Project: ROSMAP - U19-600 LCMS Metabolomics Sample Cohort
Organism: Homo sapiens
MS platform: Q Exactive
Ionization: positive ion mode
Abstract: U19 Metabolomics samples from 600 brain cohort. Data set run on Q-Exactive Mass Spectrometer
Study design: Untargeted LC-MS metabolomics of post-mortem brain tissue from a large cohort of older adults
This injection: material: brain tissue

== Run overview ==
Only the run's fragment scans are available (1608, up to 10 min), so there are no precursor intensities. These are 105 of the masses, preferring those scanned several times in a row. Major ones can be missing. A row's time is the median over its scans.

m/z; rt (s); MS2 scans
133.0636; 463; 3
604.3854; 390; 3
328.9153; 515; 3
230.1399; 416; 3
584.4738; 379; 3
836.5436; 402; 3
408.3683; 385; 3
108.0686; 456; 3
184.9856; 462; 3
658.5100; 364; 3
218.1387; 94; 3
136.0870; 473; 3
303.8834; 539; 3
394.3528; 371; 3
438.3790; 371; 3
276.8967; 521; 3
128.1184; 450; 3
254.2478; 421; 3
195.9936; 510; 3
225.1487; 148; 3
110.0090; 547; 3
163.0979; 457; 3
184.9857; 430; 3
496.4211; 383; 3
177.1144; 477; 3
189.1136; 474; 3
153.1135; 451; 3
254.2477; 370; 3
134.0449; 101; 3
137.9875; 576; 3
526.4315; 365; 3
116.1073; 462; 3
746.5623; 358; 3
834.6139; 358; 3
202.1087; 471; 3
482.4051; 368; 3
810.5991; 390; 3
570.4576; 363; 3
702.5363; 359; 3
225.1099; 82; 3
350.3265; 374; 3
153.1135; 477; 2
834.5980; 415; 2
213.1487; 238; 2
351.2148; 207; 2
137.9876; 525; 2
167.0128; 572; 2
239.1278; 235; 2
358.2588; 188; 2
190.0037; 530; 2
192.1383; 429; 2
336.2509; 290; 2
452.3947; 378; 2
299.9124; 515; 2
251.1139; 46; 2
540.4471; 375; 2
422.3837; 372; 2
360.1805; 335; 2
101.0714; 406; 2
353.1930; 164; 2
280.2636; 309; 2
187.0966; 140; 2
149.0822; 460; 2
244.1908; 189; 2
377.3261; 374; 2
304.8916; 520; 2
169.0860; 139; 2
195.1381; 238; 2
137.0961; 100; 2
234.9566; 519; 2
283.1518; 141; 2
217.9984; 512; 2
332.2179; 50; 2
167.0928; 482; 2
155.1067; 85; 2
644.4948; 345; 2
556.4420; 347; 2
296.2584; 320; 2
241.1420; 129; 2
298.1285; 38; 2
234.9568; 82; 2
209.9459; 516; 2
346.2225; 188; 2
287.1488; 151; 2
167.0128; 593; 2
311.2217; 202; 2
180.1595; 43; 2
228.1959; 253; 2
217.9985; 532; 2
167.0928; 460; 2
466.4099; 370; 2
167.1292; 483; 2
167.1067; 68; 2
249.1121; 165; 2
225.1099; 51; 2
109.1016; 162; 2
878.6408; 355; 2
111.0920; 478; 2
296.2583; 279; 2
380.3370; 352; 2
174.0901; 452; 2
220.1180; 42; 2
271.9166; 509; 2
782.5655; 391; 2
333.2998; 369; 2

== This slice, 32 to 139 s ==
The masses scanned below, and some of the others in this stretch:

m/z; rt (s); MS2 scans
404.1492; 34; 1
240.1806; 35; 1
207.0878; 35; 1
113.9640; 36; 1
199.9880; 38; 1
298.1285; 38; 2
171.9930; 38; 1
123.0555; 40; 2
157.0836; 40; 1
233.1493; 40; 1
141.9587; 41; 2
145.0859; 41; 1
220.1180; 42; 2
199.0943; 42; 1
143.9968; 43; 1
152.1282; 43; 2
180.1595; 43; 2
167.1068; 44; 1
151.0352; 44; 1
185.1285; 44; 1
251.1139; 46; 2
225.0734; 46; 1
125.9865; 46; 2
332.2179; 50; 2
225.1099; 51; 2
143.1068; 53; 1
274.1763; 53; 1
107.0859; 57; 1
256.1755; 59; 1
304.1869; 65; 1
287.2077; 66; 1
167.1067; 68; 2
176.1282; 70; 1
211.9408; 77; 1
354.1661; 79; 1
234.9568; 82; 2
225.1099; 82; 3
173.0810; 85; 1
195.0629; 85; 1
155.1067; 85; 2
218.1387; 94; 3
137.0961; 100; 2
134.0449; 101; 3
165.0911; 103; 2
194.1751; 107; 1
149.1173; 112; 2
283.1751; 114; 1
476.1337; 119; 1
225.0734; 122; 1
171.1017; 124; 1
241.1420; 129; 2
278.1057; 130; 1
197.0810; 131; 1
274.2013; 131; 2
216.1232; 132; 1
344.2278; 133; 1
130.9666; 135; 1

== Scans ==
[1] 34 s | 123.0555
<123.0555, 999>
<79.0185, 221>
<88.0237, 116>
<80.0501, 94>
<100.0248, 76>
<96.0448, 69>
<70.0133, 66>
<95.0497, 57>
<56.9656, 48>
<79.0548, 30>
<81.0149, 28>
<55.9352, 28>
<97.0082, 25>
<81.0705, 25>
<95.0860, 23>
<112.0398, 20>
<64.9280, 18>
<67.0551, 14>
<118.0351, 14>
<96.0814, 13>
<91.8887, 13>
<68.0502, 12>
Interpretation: [M+H]+ of C6H6N2O, probably Nicotinamide, NC(=O)c1cccnc1.

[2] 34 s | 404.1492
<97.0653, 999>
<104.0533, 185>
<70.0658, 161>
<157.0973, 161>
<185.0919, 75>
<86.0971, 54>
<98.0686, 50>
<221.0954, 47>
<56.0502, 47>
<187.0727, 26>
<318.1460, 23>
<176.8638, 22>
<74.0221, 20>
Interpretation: Low-mass fragments fit 157.0973 C7H13N2O2+, 97.0653 C6H9O+, 86.0971 C5H12N+.

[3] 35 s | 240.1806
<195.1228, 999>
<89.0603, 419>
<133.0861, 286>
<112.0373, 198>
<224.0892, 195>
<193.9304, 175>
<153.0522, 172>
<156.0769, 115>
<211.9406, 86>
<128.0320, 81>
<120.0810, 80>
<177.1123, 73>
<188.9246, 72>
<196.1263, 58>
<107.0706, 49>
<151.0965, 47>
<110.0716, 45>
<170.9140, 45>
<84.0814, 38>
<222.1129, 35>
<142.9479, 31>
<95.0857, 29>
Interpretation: Tentatively 3,6,9,12-Tetraoxatetradecan-1-ol, CCOCCOCCOCCOCCO (C10H22O5, [M+NH4]+). Class: Organooxygen compounds.
Fragment ions:
- 89.0603 C4H9O2+
- 107.0706 C4H11O3+ (C6H15NO2 lost)
- 151.0965 C6H15O4+ (C4H11NO lost)
- 177.1123 C8H17O4+
- 195.1228 C8H19O5+ (C2H7N lost)
Ranked candidates for C10H22O5 [M+NH4]+:
- 3,6,9,12-Tetraoxatetradecan-1-ol, CCOCCOCCOCCOCCO 59%
- not listed 41%

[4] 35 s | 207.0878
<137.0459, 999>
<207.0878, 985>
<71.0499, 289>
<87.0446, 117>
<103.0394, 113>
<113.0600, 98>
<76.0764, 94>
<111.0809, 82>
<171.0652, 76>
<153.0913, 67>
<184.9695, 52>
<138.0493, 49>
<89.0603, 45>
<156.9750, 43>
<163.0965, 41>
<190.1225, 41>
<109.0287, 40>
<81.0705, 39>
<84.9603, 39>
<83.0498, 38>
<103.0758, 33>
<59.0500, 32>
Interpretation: Likely formula C9H10N4O2 ([M+H]+, ion C9H11N4O2+).
Fragment ions:
- 71.0499 C4H7O+ (C5H4N4O lost)
- 87.0446 C4H7O2+ (C5H4N4 lost)
- 109.0287 C6H5O2+ (C3H6N4 lost)
- 111.0809 C7H11O+ (C2N4O lost)
- 113.0600 C6H9O2+ (C3H2N4 lost)
- 137.0459 C5H5N4O+ (C4H6O lost)
- 207.0878 C9H11N4O2+ precursor
Ranked candidates for C9H10N4O2 [M+H]+:
- CC(=O)CCn1cnc2c(=O)[nH]cnc21 (in silico) 9%
- CC(=O)CCn1cnc2nc[nH]c(=O)c21 (in silico) 5%
- 9-(oxolan-2-yl)-1H-purin-6-one, O=c1[nH]cnc2c1ncn2C1CCCO1 4%
- 9-[(Z)-4-hydroxybut-2-enyl]-1H-purin-6-one, O=c1[nH]cnc2c1ncn2CC=CCO 3%
- not listed 79%

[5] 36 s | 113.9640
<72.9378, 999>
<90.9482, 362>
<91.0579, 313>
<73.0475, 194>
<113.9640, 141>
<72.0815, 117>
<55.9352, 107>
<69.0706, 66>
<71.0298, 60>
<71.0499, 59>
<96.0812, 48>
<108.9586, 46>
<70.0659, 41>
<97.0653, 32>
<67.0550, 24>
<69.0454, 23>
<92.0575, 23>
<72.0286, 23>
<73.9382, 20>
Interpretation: Reads as iron adduct ion (FeC2H4NO+).

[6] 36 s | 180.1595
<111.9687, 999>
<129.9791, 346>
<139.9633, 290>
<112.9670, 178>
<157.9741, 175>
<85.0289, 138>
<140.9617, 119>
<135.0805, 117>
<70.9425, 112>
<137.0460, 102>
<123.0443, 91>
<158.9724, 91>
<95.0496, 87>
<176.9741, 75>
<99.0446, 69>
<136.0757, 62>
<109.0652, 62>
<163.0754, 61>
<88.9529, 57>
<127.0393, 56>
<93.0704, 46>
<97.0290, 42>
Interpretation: Reads as inorganic or metal-containing ion. This scan alone may not settle the call.

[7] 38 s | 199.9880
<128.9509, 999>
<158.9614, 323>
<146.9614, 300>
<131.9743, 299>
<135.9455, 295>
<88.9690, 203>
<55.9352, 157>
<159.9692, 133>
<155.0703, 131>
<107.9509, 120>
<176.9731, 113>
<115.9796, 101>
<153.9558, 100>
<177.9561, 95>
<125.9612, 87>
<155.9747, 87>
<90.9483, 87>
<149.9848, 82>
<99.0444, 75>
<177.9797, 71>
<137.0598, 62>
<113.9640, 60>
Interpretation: Reads as inorganic or metal-containing ion.

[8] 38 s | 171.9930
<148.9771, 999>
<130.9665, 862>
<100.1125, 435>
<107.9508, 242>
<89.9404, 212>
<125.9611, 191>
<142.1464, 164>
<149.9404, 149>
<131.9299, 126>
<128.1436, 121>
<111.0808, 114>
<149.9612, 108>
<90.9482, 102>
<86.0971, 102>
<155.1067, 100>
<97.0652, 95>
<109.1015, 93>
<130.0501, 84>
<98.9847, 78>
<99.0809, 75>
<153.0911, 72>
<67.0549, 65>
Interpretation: Reads as inorganic or metal-containing ion.

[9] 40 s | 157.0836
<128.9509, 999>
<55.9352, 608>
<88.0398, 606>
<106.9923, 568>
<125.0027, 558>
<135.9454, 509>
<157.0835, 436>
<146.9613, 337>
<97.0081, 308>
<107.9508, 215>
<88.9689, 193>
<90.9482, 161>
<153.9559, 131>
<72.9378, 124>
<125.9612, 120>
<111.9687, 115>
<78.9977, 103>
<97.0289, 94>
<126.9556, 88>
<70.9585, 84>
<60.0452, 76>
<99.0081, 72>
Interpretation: The ion is C6H14NaO3+. This ion alone may not settle the call. Much of the strong signal is not assigned to this ion.

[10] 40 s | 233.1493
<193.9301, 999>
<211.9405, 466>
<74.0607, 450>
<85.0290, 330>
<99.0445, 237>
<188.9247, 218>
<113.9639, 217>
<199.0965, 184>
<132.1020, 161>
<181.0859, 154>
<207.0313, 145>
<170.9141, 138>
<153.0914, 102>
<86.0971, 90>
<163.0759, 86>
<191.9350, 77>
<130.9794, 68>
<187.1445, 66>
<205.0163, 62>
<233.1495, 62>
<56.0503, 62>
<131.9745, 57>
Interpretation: Likely formula C10H20N2O4 ([M+H]+, ion C10H21N2O4+). Much of the strong signal is not assigned to this ion.

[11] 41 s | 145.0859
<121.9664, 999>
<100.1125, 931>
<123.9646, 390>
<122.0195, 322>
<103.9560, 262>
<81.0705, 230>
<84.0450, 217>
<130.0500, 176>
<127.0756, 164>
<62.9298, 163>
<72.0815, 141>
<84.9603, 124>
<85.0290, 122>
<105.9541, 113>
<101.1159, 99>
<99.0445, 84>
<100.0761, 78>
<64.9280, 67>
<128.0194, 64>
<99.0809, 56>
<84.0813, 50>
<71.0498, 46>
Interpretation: Likely formula C7H12O3 ([M+H]+, ion C7H13O3+). Much of the strong signal is not assigned to this ion.

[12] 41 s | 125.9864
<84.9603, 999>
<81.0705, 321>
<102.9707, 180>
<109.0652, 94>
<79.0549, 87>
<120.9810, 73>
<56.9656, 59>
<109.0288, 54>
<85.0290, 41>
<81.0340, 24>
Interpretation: Reads as calcium adduct ion (CaC3H4NO2+).

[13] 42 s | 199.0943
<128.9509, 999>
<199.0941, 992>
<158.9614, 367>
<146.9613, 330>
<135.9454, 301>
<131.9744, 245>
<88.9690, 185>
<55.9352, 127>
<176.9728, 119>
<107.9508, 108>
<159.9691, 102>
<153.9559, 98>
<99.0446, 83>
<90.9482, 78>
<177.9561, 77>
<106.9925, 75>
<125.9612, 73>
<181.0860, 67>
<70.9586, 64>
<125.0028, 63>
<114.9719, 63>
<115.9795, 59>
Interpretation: The ion is C8H16NaO4+. This ion alone may not settle the call. Much of the strong signal is not assigned to this ion.

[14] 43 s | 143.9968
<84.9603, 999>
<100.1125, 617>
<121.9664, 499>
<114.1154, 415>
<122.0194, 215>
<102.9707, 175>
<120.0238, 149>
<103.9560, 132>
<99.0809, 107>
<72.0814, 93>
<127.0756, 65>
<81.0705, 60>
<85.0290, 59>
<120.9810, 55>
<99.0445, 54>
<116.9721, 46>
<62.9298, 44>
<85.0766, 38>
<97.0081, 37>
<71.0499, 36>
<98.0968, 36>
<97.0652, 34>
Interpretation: Reads as inorganic or metal-containing ion. This scan alone may not settle the call.

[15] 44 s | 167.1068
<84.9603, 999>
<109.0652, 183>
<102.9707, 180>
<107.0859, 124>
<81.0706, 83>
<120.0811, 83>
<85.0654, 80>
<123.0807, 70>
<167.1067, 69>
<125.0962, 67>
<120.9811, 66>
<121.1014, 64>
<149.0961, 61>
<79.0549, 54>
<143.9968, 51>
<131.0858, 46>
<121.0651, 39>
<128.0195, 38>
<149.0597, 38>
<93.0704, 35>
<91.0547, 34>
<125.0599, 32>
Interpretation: Likely formula C10H14O2 ([M+H]+, ion C10H15O2+). Much of the strong signal is not assigned to this ion.

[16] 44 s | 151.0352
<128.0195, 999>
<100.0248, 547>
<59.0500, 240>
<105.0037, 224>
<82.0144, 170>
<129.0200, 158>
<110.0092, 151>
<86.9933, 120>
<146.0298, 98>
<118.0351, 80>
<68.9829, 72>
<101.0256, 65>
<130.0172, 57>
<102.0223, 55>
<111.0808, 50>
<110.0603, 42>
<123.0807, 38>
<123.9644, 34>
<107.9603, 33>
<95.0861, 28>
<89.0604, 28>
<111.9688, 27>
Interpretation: Reads as magnesium adduct ion (MgC5H7N2O2+).

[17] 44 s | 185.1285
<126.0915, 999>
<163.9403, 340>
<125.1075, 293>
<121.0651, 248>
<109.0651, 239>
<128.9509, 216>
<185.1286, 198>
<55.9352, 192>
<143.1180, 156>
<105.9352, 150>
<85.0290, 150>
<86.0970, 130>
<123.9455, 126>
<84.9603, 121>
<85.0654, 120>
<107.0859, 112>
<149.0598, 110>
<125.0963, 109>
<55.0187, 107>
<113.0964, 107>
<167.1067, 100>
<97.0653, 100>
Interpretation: Likely formula C9H16N2O2 ([M+H]+, ion C9H17N2O2+). This scan alone may not settle the call.
Fragment ions:
- 55.0187 C3H3O+ (C6H14N2O lost)
- 85.0290 C4H5O2+ (C5H12N2 lost)
- 85.0654 C5H9O+ (C4H8N2O lost)
- 86.0970 C5H12N+ (C4H5NO2 lost)
- 97.0653 C6H9O+ (C3H8N2O lost)
- 107.0859 C8H11+ (CH6N2O2 lost)
- 109.0651 C7H9O+ (C2H8N2O lost)
- 113.0964 C7H13O+ (C2H4N2O lost)
- 121.0651 C8H9O+
- 125.0963 C8H13O+ (CH4N2O lost)
- 125.1075 C7H13N2+ (C2H4O2 lost)
- 126.0915 C7H12NO+ (C2H5NO lost)
- 143.1180 C7H15N2O+ (C2H2O lost)
- 185.1286 C9H17N2O2+ precursor
Ranked candidates for C9H16N2O2 [M+H]+:
- N-[3-(2-oxopyrrolidin-1-yl)propyl]acetamide, CC(=O)NCCCN1CCCC1=O 16%
- N-(4-acetamidobutyl)prop-2-enamide, C=CC(=O)NCCCCNC(C)=O (in silico) 8%
- not listed 76%

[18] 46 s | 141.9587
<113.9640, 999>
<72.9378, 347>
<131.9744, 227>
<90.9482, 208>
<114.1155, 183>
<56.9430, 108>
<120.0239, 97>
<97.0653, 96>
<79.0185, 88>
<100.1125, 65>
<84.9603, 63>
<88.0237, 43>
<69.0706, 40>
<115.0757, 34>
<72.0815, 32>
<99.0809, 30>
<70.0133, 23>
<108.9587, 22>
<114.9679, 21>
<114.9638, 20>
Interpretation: Reads as inorganic or metal-containing ion.

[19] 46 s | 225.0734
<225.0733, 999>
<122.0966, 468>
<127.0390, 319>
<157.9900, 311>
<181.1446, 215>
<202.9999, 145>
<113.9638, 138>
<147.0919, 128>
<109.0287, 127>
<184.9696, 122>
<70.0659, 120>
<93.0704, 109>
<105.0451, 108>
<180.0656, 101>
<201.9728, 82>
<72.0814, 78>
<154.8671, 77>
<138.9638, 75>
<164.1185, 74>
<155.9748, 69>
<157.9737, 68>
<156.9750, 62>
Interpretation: Low-mass fragments fit 127.0390 C6H7O3+, 105.0451 C6H5N2+, 93.0704 C7H9+, 72.0814 C4H10N+.

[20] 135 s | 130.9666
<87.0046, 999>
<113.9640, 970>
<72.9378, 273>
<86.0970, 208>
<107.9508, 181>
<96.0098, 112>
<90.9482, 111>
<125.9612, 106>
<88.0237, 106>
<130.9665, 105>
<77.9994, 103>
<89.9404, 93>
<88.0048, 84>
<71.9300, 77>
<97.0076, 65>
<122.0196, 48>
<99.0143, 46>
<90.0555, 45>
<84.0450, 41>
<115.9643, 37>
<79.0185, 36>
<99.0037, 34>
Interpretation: Reads as iron adduct ion (FeC2H5NO2+). This scan alone may not settle the call.

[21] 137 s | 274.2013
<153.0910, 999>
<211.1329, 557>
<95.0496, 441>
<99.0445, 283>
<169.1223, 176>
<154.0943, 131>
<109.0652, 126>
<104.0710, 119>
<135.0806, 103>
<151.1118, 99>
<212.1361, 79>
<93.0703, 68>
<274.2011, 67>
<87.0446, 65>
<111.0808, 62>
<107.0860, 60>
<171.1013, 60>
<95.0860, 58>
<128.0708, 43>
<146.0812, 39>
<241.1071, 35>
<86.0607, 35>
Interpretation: Tentative composition C14H28NO4+.
Fragment ions:
- 87.0446 C4H7O2+ (C10H21NO2 lost)
- 93.0703 C7H9+
- 95.0496 C6H7O+
- 95.0860 C7H11+ (C7H17NO4 lost)
- 99.0445 C5H7O2+ (C9H21NO2 lost)
- 107.0860 C8H11+
- 109.0652 C7H9O+
- 111.0808 C7H11O+ (C7H17NO3 lost)
- 135.0806 C9H11O+
- 169.1223 C10H17O2+ (C4H11NO2 lost)
- 171.1013 C9H15O3+ (C5H13NO lost)
- 211.1329 C12H19O3+
- 274.2011 C14H28NO4+ precursor

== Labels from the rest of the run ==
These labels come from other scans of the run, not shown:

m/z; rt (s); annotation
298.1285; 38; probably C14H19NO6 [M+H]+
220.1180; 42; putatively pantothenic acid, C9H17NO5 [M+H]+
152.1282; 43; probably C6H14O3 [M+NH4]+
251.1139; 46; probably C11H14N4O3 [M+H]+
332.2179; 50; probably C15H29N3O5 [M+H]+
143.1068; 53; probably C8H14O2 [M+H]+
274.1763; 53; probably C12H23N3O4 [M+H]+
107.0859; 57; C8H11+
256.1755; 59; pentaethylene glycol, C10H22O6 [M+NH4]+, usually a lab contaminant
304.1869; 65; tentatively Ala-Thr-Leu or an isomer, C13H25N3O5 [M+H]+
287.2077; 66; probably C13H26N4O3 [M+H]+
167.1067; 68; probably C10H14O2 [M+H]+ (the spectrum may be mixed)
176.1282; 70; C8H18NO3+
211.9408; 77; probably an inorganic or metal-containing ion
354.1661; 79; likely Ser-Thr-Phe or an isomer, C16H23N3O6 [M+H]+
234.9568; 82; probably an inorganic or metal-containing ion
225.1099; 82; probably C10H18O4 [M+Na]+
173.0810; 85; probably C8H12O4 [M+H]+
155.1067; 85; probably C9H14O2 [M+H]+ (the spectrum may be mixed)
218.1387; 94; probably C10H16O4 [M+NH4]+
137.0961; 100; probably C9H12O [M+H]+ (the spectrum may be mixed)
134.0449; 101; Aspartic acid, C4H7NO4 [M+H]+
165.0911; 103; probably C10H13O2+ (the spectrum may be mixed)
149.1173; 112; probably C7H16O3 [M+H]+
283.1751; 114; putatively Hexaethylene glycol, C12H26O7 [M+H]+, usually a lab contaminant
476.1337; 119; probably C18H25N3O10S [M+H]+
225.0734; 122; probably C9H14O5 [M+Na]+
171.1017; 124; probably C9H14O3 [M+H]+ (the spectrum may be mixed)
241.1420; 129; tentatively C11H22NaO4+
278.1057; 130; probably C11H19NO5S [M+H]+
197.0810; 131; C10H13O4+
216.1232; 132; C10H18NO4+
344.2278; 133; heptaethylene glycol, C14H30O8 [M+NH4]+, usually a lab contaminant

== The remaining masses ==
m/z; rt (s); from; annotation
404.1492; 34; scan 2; unknown
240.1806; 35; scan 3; tentatively 3,6,9,12-Tetraoxatetradecan-1-ol, C10H22O5 [M+NH4]+, usually a lab contaminant
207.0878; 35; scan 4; probably C9H10N4O2 [M+H]+
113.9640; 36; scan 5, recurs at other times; probably an iron adduct ion (perhaps background, or a peak's tail)
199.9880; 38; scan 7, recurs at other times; probably an inorganic or metal-containing ion (perhaps background, or a peak's tail)
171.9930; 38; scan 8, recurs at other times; probably an inorganic or metal-containing ion (perhaps background, or a peak's tail)
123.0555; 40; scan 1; likely Nicotinamide, C6H6N2O [M+H]+
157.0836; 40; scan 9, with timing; probably [M+Na]+ of the molecule that gives 152.1282 (C6H14O3)
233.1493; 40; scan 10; probably C10H20N2O4 [M+H]+ (the spectrum may be mixed)
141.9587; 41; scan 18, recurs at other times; probably an inorganic or metal-containing ion (perhaps background, or a peak's tail)
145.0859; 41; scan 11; probably C7H12O3 [M+H]+ (the spectrum may be mixed)
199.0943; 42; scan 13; probably C8H16NaO4+ (the spectrum may be mixed)
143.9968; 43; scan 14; probably an inorganic or metal-containing ion
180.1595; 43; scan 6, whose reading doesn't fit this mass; unknown
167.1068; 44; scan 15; probably C10H14O2 [M+H]+ (the spectrum may be mixed)
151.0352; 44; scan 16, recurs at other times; probably a magnesium adduct ion (perhaps background, or a peak's tail)
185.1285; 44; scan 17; probably C9H16N2O2 [M+H]+
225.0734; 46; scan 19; unknown
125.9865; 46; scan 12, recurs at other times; probably a calcium adduct ion (perhaps background, or a peak's tail)
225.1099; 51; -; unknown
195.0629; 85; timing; probably [M+Na]+ of the molecule that gives 173.0810 (C8H12O4)
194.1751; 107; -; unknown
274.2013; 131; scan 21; tentatively C14H28NO4+
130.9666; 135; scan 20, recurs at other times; probably an iron adduct ion (perhaps background, or a peak's tail)

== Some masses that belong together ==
- At 43 s, 2 masses probably come from one molecule, C6H14O3: 152.1282 [M+NH4]+ and 157.0836 [M+Na]+.
- At 85 s, 2 masses probably come from one molecule, C8H12O4: 173.0810 [M+H]+ and 195.0629 [M+Na]+.